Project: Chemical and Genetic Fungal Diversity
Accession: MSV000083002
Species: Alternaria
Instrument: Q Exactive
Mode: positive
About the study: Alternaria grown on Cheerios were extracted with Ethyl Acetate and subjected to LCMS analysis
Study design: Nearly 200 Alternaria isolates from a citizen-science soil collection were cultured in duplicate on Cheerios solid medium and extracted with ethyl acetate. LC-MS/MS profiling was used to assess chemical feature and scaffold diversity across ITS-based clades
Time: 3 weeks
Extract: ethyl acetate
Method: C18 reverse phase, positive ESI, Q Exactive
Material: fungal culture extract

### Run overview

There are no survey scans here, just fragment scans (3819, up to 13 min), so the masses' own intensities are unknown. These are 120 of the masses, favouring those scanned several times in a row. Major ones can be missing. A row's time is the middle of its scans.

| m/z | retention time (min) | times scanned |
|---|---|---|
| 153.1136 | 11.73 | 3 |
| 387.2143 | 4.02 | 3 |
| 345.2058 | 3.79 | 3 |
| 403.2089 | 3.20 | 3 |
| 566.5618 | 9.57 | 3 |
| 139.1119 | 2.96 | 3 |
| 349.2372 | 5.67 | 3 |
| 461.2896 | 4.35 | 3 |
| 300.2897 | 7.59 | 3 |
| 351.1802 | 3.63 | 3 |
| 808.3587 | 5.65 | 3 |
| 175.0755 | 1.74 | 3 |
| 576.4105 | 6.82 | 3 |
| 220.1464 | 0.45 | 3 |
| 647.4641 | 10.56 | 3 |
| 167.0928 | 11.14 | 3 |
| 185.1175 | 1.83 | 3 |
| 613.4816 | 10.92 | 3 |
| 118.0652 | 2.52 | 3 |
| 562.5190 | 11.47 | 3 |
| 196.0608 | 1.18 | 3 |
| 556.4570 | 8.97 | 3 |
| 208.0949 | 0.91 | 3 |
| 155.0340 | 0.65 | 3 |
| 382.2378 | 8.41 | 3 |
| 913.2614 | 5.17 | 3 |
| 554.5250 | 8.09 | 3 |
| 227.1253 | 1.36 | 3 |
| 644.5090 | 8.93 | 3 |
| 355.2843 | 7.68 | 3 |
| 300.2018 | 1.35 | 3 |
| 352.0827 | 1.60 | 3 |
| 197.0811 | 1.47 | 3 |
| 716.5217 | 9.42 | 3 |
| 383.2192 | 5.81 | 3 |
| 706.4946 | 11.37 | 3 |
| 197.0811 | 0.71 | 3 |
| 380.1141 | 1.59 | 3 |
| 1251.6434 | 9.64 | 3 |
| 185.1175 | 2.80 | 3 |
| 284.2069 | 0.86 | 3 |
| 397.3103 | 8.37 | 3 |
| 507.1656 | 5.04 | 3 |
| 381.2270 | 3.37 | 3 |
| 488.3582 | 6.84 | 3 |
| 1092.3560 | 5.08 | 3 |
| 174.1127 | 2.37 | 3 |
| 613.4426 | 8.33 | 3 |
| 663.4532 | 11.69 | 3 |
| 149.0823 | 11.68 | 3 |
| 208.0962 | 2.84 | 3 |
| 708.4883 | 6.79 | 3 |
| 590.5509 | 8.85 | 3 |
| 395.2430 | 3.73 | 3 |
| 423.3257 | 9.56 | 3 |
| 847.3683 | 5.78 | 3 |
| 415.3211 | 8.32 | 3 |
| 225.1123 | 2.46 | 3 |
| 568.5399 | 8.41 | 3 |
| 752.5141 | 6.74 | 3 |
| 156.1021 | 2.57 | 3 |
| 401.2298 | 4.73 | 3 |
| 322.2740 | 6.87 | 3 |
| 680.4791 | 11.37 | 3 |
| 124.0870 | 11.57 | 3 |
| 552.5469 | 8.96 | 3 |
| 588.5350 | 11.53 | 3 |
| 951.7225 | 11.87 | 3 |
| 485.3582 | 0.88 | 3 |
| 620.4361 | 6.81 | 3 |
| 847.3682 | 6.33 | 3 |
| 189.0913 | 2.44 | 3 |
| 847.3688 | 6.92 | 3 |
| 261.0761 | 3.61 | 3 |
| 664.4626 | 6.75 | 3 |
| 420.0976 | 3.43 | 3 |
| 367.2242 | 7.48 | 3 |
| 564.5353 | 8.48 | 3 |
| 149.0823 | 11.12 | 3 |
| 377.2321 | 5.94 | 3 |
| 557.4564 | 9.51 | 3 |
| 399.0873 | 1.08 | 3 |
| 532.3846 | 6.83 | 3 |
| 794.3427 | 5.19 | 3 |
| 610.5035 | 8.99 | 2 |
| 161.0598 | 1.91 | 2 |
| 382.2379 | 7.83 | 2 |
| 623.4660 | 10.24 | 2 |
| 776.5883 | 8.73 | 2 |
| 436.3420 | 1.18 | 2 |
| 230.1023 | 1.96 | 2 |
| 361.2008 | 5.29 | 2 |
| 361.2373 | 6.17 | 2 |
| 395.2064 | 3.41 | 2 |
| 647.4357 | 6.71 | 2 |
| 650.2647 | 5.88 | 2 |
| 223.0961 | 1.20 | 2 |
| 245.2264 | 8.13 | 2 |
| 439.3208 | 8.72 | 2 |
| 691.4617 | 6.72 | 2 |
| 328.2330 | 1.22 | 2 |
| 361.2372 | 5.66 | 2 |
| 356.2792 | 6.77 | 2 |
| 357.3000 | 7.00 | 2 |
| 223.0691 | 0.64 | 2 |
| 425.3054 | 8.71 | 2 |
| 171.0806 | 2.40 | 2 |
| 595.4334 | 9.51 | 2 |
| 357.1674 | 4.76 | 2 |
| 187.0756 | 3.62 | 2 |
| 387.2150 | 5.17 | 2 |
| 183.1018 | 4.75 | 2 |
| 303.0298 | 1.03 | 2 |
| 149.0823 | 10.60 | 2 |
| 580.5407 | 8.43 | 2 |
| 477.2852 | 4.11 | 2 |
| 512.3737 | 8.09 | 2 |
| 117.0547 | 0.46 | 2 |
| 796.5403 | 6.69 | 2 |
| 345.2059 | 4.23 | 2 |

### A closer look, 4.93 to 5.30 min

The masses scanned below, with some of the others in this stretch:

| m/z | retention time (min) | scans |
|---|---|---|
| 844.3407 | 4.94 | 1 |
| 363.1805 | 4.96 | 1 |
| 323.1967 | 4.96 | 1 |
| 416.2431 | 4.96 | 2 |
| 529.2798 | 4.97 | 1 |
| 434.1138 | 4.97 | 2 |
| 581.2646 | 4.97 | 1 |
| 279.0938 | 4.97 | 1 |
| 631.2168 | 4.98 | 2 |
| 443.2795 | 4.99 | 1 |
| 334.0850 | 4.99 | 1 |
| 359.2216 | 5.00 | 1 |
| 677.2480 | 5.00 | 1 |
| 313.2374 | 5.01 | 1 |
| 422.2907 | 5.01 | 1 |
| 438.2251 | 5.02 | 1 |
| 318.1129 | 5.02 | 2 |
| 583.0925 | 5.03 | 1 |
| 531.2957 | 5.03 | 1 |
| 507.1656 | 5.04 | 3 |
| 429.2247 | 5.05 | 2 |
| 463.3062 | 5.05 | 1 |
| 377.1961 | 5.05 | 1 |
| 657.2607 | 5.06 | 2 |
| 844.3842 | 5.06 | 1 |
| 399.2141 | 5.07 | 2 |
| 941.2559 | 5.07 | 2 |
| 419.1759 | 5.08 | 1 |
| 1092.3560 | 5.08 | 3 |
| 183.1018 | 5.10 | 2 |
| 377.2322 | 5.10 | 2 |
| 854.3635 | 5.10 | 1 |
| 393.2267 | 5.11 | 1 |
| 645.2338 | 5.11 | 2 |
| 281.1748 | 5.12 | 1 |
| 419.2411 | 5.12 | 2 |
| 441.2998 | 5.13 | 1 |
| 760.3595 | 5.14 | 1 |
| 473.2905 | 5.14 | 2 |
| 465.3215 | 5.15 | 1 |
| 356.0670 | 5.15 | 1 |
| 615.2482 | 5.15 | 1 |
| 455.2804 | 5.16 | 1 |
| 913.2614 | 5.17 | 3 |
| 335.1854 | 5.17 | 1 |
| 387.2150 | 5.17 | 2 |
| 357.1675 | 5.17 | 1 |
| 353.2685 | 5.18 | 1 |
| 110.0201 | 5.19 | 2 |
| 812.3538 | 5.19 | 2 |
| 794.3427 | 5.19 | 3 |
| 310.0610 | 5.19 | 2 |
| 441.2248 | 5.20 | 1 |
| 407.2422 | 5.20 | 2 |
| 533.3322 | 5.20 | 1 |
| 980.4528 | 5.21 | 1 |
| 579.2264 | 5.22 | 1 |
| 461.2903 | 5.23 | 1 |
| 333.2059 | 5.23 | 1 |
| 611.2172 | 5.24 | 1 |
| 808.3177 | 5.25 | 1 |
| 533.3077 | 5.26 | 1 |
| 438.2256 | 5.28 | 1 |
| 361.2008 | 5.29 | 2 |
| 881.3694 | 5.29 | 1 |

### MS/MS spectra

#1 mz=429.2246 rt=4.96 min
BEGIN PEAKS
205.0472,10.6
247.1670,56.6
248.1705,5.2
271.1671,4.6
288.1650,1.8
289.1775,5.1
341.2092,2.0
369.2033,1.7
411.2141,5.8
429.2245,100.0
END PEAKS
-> Ion C23H34NaO6+, likely [M+Na]+ of C23H34O6; structure open.
Peaks:
  m/z 205.0472 C9H10NaO4+
  m/z 247.1670 C14H24NaO2+ (C9H10O4 lost)
  m/z 271.1671 C16H24NaO2+ (C7H10O4 lost)
  m/z 289.1775 C16H26NaO3+ (C7H8O3 lost)
  m/z 411.2141 C23H32NaO5+ (H2O lost)
  m/z 429.2245 C23H34NaO6+ (precursor)

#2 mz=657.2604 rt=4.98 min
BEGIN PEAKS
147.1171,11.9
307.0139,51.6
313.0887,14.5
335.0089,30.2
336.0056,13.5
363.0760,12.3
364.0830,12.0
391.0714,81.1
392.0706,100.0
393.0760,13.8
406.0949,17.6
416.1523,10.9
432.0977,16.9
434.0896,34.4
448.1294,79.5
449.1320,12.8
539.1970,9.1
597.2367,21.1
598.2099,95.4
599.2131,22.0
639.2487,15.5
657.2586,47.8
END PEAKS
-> Mass differences fit H2O to 639.2487. By mass alone: 147.1171 C11H15+.

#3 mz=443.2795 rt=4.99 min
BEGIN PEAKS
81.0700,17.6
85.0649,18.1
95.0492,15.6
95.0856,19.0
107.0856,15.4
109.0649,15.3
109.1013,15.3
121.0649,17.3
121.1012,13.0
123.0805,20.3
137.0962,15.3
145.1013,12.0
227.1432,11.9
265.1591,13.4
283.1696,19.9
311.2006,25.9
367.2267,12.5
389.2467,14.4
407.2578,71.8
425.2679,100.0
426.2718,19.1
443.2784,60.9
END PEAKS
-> The ion is C27H39O5+.
Peaks:
  m/z 81.0700 C6H9+
  m/z 85.0649 C5H9O+
  m/z 95.0492 C6H7O+
  m/z 95.0856 C7H11+
  m/z 107.0856 C8H11+
  m/z 109.0649 C7H9O+
  m/z 109.1013 C8H13+
  m/z 121.0649 C8H9O+
  m/z 123.0805 C8H11O+
  m/z 137.0962 C9H13O+
  m/z 145.1013 C11H13+
  m/z 227.1432 C16H19O+
  m/z 265.1591 C19H21O+ (C8H18O4 lost)
  m/z 283.1696 C19H23O2+ (C8H16O3 lost)
  m/z 311.2006 C21H27O2+ (C6H12O3 lost)
  m/z 367.2267 C24H31O3+ (C3H8O2 lost)
  m/z 389.2467 C27H33O2+ (3 H2O lost)
  m/z 407.2578 C27H35O3+ (2 H2O lost)
  m/z 425.2679 C27H37O4+ (H2O lost)
  m/z 443.2784 C27H39O5+ (precursor)

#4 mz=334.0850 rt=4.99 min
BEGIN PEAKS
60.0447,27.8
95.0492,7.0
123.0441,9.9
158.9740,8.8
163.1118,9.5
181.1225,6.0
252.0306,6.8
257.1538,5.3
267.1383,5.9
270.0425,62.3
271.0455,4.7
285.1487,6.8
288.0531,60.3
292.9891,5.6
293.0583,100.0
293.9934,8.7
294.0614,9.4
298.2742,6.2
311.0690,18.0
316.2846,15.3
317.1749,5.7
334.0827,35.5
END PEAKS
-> By mass alone: 163.1118 C11H15O+, 123.0441 C7H7O2+, 95.0492 C6H7O+, 60.0447 C2H6NO+.

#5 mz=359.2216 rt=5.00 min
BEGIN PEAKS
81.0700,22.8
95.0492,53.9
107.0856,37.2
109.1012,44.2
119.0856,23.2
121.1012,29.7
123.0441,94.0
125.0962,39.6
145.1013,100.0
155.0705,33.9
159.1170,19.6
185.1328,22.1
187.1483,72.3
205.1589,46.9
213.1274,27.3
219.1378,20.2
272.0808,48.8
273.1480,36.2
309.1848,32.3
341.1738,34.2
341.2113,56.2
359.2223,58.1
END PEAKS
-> The ion is C22H31O4+. Likely class: Prenol lipids.
Peaks:
  m/z 81.0700 C6H9+
  m/z 95.0492 C6H7O+
  m/z 107.0856 C8H11+
  m/z 109.1012 C8H13+
  m/z 119.0856 C9H11+
  m/z 123.0441 C7H7O2+
  m/z 125.0962 C8H13O+
  m/z 145.1013 C11H13+
  m/z 155.0705 C8H11O3+
  m/z 159.1170 C12H15+
  m/z 185.1328 C14H17+ (C8H14O4 lost)
  m/z 187.1483 C14H19+ (C8H12O4 lost)
  m/z 205.1589 C14H21O+ (C8H10O3 lost)
  m/z 213.1274 C15H17O+ (C7H14O3 lost)
  m/z 219.1378 C14H19O2+ (C8H12O2 lost)
  m/z 273.1480 C17H21O3+ (C5H10O lost)
  m/z 309.1848 C21H25O2+
  m/z 341.2113 C22H29O3+ (H2O lost)
  m/z 359.2223 C22H31O4+ (precursor)

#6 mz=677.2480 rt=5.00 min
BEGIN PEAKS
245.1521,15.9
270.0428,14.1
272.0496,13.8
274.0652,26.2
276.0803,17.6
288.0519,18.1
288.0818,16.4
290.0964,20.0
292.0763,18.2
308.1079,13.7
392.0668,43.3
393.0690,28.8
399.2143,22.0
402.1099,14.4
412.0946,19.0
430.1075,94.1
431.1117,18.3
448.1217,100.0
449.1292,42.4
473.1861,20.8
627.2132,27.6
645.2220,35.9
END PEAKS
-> Mass differences fit CH4O to 645.2220.

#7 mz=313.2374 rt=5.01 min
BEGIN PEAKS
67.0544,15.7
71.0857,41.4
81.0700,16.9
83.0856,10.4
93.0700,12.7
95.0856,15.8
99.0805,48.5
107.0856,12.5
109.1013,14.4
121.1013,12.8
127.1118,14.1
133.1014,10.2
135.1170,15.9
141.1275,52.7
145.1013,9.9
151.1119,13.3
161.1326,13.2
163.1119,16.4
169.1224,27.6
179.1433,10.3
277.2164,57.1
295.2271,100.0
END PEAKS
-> Level 3: related to FA 18:2;O, with +O (+15.9949 Da). Formula C18H32O4, [M+H]+. Likely change: an extra oxygen (hydroxylated or oxidized form). The link is tentative.
Peaks:
  m/z 67.0544 C5H7+
  m/z 71.0857 C5H11+
  m/z 81.0700 C6H9+
  m/z 83.0856 C6H11+
  m/z 93.0700 C7H9+
  m/z 95.0856 C7H11+
  m/z 99.0805 C6H11O+
  m/z 107.0856 C8H11+
  m/z 109.1013 C8H13+
  m/z 127.1118 C8H15O+ (C10H18O3 lost)
  m/z 133.1014 C10H13+
  m/z 135.1170 C10H15+ (C8H18O4 lost)
  m/z 145.1013 C11H13+
  m/z 151.1119 C10H15O+ (C8H18O3 lost)
  m/z 161.1326 C12H17+
  m/z 163.1119 C11H15O+
  m/z 169.1224 C10H17O2+ (C8H16O2 lost)
  m/z 179.1433 C12H19O+ (C6H14O3 lost)
  m/z 277.2164 C18H29O2+ (2 H2O lost)
  m/z 295.2271 C18H31O3+ (H2O lost)

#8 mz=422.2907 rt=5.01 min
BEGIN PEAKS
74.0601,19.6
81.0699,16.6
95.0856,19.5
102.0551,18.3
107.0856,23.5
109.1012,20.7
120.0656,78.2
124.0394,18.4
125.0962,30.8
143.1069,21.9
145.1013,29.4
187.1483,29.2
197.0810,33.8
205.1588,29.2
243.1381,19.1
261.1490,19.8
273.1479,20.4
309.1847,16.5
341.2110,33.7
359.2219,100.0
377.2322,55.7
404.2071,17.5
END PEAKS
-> The ion is C24H40NO5+.
Peaks:
  m/z 81.0699 C6H9+
  m/z 95.0856 C7H11+
  m/z 107.0856 C8H11+
  m/z 109.1012 C8H13+
  m/z 125.0962 C8H13O+
  m/z 143.1069 C8H15O2+
  m/z 145.1013 C11H13+
  m/z 187.1483 C14H19+
  m/z 197.0810 C10H13O4+
  m/z 205.1588 C14H21O+
  m/z 261.1490 C16H21O3+ (C8H19NO2 lost)
  m/z 309.1847 C21H25O2+
  m/z 341.2110 C22H29O3+
  m/z 359.2219 C22H31O4+
  m/z 377.2322 C22H33O5+ (C2H7N lost)

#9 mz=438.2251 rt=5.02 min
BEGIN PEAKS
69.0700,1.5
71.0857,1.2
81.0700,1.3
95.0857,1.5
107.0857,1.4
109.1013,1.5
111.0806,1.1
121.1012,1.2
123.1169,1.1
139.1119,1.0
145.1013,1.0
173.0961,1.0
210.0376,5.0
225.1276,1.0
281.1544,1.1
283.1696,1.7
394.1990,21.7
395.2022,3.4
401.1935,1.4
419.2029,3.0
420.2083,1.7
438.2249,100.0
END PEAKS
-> Ion C24H33NNaO5+, likely [M+Na]+ of C24H33NO5; structure open.
Peaks:
  m/z 69.0700 C5H9+
  m/z 71.0857 C5H11+
  m/z 81.0700 C6H9+
  m/z 95.0857 C7H11+
  m/z 107.0857 C8H11+
  m/z 109.1013 C8H13+
  m/z 111.0806 C7H11O+
  m/z 123.1169 C9H15+
  m/z 139.1119 C9H15O+
  m/z 145.1013 C11H13+
  m/z 173.0961 C12H13O+
  m/z 210.0376 C7H9NNaO5+
  m/z 225.1276 C16H17O+
  m/z 281.1544 C19H21O2+ (C5H12NNaO3 lost)
  m/z 283.1696 C19H23O2+ (C5H10NNaO3 lost)
  m/z 394.1990 C22H29NNaO4+ (C2H4O lost)
  m/z 438.2249 C24H33NNaO5+ (precursor)

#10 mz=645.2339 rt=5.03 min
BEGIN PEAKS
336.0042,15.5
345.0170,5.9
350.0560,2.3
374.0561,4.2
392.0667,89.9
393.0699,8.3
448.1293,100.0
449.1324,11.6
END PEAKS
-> Ion formula probably C33H39O13+. What was isolated is the M+2 isotope of that ion.

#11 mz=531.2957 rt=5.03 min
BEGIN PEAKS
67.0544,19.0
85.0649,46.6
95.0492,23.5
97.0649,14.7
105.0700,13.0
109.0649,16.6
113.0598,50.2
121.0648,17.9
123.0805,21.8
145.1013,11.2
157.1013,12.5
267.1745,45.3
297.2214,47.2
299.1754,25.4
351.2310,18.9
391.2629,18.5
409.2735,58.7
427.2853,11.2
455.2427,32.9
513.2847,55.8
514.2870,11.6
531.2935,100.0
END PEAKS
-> The ion is C30H43O8+.
Peaks:
  m/z 67.0544 C5H7+
  m/z 85.0649 C5H9O+
  m/z 95.0492 C6H7O+
  m/z 97.0649 C6H9O+
  m/z 105.0700 C8H9+
  m/z 109.0649 C7H9O+
  m/z 113.0598 C6H9O2+
  m/z 121.0648 C8H9O+
  m/z 123.0805 C8H11O+
  m/z 145.1013 C11H13+
  m/z 157.1013 C12H13+
  m/z 267.1745 C19H23O+
  m/z 297.2214 C21H29O+
  m/z 351.2310 C24H31O2+ (C6H12O6 lost)
  m/z 391.2629 C27H35O2+ (C3H8O6 lost)
  m/z 409.2735 C27H37O3+ (C3H6O5 lost)
  m/z 427.2853 C27H39O4+ (C3H4O4 lost)
  m/z 455.2427 C27H35O6+ (C3H8O2 lost)
  m/z 513.2847 C30H41O7+ (H2O lost)
  m/z 531.2935 C30H43O8+ (precursor)

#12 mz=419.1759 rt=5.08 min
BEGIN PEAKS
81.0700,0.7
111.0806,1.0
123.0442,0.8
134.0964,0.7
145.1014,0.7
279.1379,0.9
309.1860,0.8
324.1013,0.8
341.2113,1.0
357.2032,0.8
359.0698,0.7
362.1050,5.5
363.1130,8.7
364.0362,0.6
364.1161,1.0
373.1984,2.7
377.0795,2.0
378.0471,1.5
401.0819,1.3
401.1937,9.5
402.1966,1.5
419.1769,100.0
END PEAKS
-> Mass differences fit C4H8 to 363.1130. By mass alone: 145.1014 C11H13+, 134.0964 C9H12N+, 123.0442 C7H7O2+, 111.0806 C7H11O+, 81.0700 C6H9+.

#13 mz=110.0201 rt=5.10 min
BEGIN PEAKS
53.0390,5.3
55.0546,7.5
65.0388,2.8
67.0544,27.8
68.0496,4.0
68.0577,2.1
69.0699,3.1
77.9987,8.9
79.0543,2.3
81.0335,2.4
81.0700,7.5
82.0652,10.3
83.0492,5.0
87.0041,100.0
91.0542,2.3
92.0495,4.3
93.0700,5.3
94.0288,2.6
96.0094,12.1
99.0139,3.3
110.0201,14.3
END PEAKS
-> Unknown.

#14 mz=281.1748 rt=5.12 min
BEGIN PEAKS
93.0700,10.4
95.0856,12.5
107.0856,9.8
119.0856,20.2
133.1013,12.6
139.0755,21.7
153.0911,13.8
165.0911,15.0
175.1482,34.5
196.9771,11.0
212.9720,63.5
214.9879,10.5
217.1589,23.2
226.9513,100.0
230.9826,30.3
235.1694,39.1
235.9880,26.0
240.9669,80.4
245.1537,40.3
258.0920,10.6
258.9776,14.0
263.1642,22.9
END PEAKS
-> Ion C16H25O4+, likely [M+H]+ of C16H24O4; structure open. Some main peaks are unassigned, so the spectrum may be mixed.

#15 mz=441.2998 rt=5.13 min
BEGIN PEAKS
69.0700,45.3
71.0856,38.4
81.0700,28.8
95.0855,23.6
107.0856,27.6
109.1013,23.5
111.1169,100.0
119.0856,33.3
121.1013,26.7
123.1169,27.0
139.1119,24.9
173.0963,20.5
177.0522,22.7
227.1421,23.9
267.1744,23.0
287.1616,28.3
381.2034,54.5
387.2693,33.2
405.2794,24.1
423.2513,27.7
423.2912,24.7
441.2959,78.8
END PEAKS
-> The ion is C28H41O4+.
Peaks:
  m/z 69.0700 C5H9+
  m/z 71.0856 C5H11+
  m/z 81.0700 C6H9+
  m/z 95.0855 C7H11+
  m/z 107.0856 C8H11+
  m/z 109.1013 C8H13+
  m/z 111.1169 C8H15+
  m/z 119.0856 C9H11+
  m/z 123.1169 C9H15+
  m/z 139.1119 C9H15O+
  m/z 173.0963 C12H13O+
  m/z 267.1744 C19H23O+ (C9H18O3 lost)
  m/z 387.2693 C28H35O+ (3 H2O lost)
  m/z 405.2794 C28H37O2+ (2 H2O lost)
  m/z 441.2959 C28H41O4+ (precursor)

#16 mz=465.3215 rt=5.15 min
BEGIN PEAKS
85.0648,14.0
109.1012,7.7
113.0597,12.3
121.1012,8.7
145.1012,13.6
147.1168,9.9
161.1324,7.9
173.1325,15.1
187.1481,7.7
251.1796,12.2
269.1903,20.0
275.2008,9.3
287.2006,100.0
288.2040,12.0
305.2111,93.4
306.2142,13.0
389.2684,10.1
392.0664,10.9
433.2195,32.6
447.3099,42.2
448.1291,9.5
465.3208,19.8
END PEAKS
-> The ion is C27H45O6+. Likely class: Steroids and steroid derivatives.
Peaks:
  m/z 85.0648 C5H9O+
  m/z 109.1012 C8H13+
  m/z 113.0597 C6H9O2+
  m/z 145.1012 C11H13+
  m/z 147.1168 C11H15+
  m/z 161.1324 C12H17+
  m/z 173.1325 C13H17+
  m/z 187.1481 C14H19+
  m/z 251.1796 C19H23+
  m/z 275.2008 C18H27O2+ (C9H18O4 lost)
  m/z 287.2006 C19H27O2+ (C8H18O4 lost)
  m/z 305.2111 C19H29O3+ (C8H16O3 lost)
  m/z 389.2684 C24H37O4+ (C3H8O2 lost)
  m/z 447.3099 C27H43O5+ (H2O lost)
  m/z 465.3208 C27H45O6+ (precursor)

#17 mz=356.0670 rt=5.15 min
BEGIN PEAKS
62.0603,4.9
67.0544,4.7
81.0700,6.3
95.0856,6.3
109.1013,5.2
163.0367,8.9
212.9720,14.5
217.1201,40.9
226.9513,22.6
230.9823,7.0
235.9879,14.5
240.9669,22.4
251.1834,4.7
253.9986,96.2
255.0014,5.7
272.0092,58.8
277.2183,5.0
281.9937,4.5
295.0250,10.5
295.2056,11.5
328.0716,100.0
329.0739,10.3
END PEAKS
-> Mass differences fit CO to 328.0716. By mass alone: 109.1013 C8H13+, 95.0856 C7H11+, 81.0700 C6H9+.

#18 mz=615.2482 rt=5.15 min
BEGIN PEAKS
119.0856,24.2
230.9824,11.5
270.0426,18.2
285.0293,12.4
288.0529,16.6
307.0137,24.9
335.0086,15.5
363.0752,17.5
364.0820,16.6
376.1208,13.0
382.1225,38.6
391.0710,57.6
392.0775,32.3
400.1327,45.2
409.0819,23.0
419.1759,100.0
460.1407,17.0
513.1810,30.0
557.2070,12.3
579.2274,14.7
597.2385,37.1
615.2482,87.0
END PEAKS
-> Formula candidates: C30H39N4O8S+ 0.35. Mass differences fit H2O to 597.2385, 2 H2O to 579.2274. By mass alone: 119.0856 C9H11+.

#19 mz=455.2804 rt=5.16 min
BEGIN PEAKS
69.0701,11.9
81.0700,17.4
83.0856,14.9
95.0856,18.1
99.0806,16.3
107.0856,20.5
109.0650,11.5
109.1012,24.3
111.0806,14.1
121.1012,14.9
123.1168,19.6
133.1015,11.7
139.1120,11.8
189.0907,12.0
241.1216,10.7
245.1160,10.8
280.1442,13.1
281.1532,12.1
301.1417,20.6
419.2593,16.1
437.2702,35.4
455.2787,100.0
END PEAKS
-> The ion is C28H39O5+.
Peaks:
  m/z 69.0701 C5H9+
  m/z 81.0700 C6H9+
  m/z 83.0856 C6H11+
  m/z 95.0856 C7H11+
  m/z 99.0806 C6H11O+
  m/z 107.0856 C8H11+
  m/z 109.0650 C7H9O+
  m/z 109.1012 C8H13+
  m/z 111.0806 C7H11O+
  m/z 123.1168 C9H15+
  m/z 133.1015 C10H13+
  m/z 139.1120 C9H15O+
  m/z 189.0907 C12H13O2+
  m/z 241.1216 C16H17O2+
  m/z 281.1532 C19H21O2+ (C9H18O3 lost)
  m/z 419.2593 C28H35O3+ (2 H2O lost)
  m/z 437.2702 C28H37O4+ (H2O lost)
  m/z 455.2787 C28H39O5+ (precursor)

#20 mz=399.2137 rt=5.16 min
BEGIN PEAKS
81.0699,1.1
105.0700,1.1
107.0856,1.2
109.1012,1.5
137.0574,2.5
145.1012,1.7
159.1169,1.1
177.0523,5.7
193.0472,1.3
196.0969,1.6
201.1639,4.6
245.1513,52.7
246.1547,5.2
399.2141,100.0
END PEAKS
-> Ion C22H32NaO5+, likely [M+Na]+ of C22H32O5; structure open.
Peaks:
  m/z 137.0574 C6H10NaO2+
  m/z 177.0523 C8H10NaO3+
  m/z 201.1639 C15H21+ (C7H11NaO5 lost)
  m/z 245.1513 C14H22NaO2+ (C8H10O3 lost)
  m/z 399.2141 C22H32NaO5+ (precursor)

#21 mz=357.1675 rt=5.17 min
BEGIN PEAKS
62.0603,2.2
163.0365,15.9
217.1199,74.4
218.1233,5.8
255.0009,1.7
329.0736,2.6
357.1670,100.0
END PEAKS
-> Ion C19H26NaO5+, likely [M+Na]+ of C19H26O5; structure open.
Peaks:
  m/z 163.0365 C7H8NaO3+ (C12H18O2 lost)
  m/z 217.1199 C12H18NaO2+ (C7H8O3 lost)
  m/z 357.1670 C19H26NaO5+ (precursor)

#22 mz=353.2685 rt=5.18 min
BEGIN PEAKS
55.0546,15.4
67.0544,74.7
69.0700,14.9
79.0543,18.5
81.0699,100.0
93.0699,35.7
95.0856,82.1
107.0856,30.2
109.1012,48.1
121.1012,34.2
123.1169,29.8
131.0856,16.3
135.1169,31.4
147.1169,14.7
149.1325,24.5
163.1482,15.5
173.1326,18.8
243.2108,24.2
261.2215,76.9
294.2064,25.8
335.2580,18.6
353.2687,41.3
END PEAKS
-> The ion is C21H37O4+. Likely class: Fatty Acyls.
Peaks:
  m/z 55.0546 C4H7+
  m/z 67.0544 C5H7+
  m/z 69.0700 C5H9+
  m/z 79.0543 C6H7+
  m/z 81.0699 C6H9+
  m/z 93.0699 C7H9+
  m/z 95.0856 C7H11+
  m/z 107.0856 C8H11+
  m/z 109.1012 C8H13+
  m/z 123.1169 C9H15+
  m/z 131.0856 C10H11+
  m/z 135.1169 C10H15+
  m/z 147.1169 C11H15+
  m/z 149.1325 C11H17+
  m/z 163.1482 C12H19+ (C9H18O4 lost)
  m/z 173.1326 C13H17+
  m/z 243.2108 C18H27+
  m/z 261.2215 C18H29O+ (C3H8O3 lost)
  m/z 335.2580 C21H35O3+ (H2O lost)
  m/z 353.2687 C21H37O4+ (precursor)

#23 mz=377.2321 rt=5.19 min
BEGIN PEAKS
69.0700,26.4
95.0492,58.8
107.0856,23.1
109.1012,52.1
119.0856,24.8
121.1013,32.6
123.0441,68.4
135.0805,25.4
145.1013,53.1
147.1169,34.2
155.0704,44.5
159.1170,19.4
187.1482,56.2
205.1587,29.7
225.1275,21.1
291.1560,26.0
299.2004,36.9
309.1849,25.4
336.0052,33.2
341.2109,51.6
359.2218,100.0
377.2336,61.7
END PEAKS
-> Elutes with scan 20, and the two masses fit one molecule, C22H32O5, as [M+Na]+ there and [M+H]+ here. So this ion is probably C22H33O5+.
Peaks:
  m/z 69.0700 C5H9+
  m/z 95.0492 C6H7O+
  m/z 107.0856 C8H11+
  m/z 109.1012 C8H13+
  m/z 119.0856 C9H11+
  m/z 123.0441 C7H7O2+
  m/z 135.0805 C9H11O+
  m/z 145.1013 C11H13+
  m/z 147.1169 C11H15+
  m/z 155.0704 C8H11O3+
  m/z 159.1170 C12H15+
  m/z 187.1482 C14H19+ (C8H14O5 lost)
  m/z 205.1587 C14H21O+ (C8H12O4 lost)
  m/z 299.2004 C20H27O2+ (C2H6O3 lost)
  m/z 309.1849 C21H25O2+
  m/z 341.2109 C22H29O3+ (2 H2O lost)
  m/z 359.2218 C22H31O4+ (H2O lost)
  m/z 377.2336 C22H33O5+ (precursor)

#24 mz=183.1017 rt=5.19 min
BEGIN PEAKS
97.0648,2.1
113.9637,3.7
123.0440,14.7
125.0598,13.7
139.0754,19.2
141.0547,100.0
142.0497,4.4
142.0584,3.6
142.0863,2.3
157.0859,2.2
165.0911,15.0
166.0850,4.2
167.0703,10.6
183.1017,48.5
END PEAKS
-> Level 3: related to the [M+H]+ ion of 2-Methyl-5-(prop-1-en-2-yl)cyclohex-3-enone, C=C(C)C1C=CC(C)C(=O)C1, with +O2 (+31.9898 Da). That gives C10H14O3 ([M+H]+). The scaffold is a hypothesis.
Peaks:
  m/z 123.0440 C7H7O2+ (C3H8O lost)
  m/z 125.0598 C7H9O2+ (C3H6O lost)
  m/z 139.0754 C8H11O2+ (C2H4O lost)
  m/z 141.0547 C7H9O3+ (C3H6 lost)
  m/z 165.0911 C10H13O2+ (H2O lost)
  m/z 183.1017 C10H15O3+ (precursor)

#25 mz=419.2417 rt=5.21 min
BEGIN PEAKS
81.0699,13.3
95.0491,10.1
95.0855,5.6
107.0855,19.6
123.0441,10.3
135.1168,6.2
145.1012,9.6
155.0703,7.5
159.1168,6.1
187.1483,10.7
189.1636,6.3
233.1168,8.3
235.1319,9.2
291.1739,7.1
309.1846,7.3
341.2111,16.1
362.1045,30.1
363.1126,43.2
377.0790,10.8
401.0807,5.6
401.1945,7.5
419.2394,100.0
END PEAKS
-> Ion C22H36NaO6+, likely [M+Na]+ of C22H36O6; structure open. A better scan would help confirm this.
Peaks:
  m/z 81.0699 C6H9+
  m/z 95.0491 C6H7O+
  m/z 95.0855 C7H11+
  m/z 107.0855 C8H11+
  m/z 123.0441 C7H7O2+
  m/z 135.1168 C10H15+
  m/z 145.1012 C11H13+
  m/z 155.0703 C8H11O3+
  m/z 159.1168 C12H15+
  m/z 187.1483 C14H19+
  m/z 189.1636 C14H21+
  m/z 233.1168 C14H17O3+
  m/z 291.1739 C21H23O+
  m/z 309.1846 C21H25O2+
  m/z 341.2111 C22H29O3+
  m/z 419.2394 C22H36NaO6+ (precursor)

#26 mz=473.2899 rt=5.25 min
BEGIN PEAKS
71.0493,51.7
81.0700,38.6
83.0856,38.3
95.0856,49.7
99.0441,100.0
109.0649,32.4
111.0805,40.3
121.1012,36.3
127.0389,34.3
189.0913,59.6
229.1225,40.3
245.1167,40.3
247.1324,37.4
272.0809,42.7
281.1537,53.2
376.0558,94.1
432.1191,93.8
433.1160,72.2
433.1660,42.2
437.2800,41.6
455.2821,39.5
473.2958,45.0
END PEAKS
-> Ion formula probably C28H41O6+.
Peaks:
  m/z 71.0493 C4H7O+
  m/z 81.0700 C6H9+
  m/z 83.0856 C6H11+
  m/z 95.0856 C7H11+
  m/z 99.0441 C5H7O2+
  m/z 109.0649 C7H9O+
  m/z 111.0805 C7H11O+
  m/z 127.0389 C6H7O3+
  m/z 189.0913 C12H13O2+
  m/z 229.1225 C15H17O2+
  m/z 245.1167 C15H17O3+
  m/z 247.1324 C15H19O3+
  m/z 281.1537 C19H21O2+ (C9H20O4 lost)

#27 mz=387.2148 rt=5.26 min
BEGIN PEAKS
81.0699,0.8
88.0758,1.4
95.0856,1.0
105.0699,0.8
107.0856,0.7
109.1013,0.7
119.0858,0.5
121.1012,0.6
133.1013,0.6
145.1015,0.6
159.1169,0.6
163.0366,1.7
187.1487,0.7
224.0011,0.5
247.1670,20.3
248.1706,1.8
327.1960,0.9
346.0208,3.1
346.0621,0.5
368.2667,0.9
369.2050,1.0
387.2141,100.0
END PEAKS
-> Ion C21H32NaO5+, likely [M+Na]+ of C21H32O5; structure open.
Peaks:
  m/z 81.0699 C6H9+
  m/z 95.0856 C7H11+
  m/z 105.0699 C8H9+
  m/z 163.0366 C7H8NaO3+
  m/z 247.1670 C14H24NaO2+ (C7H8O3 lost)
  m/z 327.1960 C21H27O3+
  m/z 369.2050 C21H30NaO4+ (H2O lost)
  m/z 387.2141 C21H32NaO5+ (precursor)

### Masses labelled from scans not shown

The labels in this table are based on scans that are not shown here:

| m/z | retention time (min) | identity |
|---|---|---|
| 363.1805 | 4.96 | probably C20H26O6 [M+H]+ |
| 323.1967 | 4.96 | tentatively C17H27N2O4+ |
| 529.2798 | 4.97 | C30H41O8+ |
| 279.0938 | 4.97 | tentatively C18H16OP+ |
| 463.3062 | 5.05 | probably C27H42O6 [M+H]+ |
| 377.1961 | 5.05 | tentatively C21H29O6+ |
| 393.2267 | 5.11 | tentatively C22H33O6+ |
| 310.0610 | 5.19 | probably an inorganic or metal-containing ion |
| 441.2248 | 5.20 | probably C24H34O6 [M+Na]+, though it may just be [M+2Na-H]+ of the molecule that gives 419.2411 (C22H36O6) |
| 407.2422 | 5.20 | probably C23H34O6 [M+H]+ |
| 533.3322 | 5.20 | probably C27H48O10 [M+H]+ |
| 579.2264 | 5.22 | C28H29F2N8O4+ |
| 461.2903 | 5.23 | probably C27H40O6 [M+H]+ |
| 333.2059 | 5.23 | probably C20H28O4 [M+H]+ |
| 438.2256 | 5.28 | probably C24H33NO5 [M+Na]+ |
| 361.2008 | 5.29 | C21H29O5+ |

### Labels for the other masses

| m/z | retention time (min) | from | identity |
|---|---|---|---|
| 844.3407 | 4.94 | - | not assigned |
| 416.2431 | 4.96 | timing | probably [M+H]+ of the molecule that gives 438.2251 (C24H33NO5) |
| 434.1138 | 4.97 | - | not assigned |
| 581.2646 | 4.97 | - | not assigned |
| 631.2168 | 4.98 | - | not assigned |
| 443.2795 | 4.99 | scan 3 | C27H39O5+ |
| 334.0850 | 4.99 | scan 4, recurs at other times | not assigned (perhaps background, or a peak's tail) |
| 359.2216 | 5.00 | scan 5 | C22H31O4+ |
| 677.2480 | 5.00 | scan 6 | not assigned |
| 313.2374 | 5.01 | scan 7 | probably C18H32O4 [M+H]+ |
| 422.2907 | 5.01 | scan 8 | C24H40NO5+ |
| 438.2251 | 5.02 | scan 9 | probably C24H33NO5 [M+Na]+ |
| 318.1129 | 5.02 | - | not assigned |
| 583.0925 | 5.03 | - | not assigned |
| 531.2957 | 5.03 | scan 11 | C30H43O8+ |
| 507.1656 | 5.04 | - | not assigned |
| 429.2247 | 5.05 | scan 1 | probably C23H34O6 [M+Na]+ |
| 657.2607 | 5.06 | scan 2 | not assigned |
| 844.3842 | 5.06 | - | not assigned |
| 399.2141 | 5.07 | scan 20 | probably C22H32O5 [M+Na]+ |
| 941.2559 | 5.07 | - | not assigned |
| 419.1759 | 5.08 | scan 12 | not assigned |
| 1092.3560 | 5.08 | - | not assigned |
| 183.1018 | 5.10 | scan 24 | probably C10H14O3 [M+H]+ |
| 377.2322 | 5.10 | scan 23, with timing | probably [M+H]+ of the molecule that gives 399.2141 (C22H32O5) |
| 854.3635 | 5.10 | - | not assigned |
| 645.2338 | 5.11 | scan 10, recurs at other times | perhaps an isotope peak of C33H39O13+ (perhaps background, or a peak's tail) |
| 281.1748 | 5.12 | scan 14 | probably C16H24O4 [M+H]+ (the spectrum may be mixed) |
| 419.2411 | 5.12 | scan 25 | probably C22H36O6 [M+Na]+ |
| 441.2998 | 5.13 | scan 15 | C28H41O4+ |
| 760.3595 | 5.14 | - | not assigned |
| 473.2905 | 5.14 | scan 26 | tentatively C28H41O6+ |
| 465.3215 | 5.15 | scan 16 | C27H45O6+ |
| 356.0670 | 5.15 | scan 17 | not assigned |
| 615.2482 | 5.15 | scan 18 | not assigned |
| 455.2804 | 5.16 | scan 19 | C28H39O5+ |
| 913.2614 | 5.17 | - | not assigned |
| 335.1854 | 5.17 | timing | probably [M+H]+ of the molecule that gives 357.1675 (C19H26O5) |
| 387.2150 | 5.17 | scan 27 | probably C21H32O5 [M+Na]+ |
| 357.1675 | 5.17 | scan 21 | probably C19H26O5 [M+Na]+ |
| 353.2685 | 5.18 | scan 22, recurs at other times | C21H37O4+ (perhaps background, or a peak's tail) |
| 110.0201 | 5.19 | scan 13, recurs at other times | not assigned (perhaps background, or a peak's tail) |
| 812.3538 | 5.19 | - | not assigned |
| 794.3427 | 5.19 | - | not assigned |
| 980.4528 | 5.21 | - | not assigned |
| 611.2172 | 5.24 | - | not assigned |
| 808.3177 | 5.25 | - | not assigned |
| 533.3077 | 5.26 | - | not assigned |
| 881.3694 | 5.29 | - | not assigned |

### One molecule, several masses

- At 5.02 min, 2 masses probably come from one molecule, C24H33NO5: 438.2251 [M+Na]+ and 416.2431 [M+H]+.
- At 5.07 min, 2 masses probably come from one molecule, C22H32O5: 399.2141 [M+Na]+ and 377.2322 [M+H]+.
- At 5.17 min, 2 masses probably come from one molecule, C19H26O5: 357.1675 [M+Na]+ and 335.1854 [M+H]+.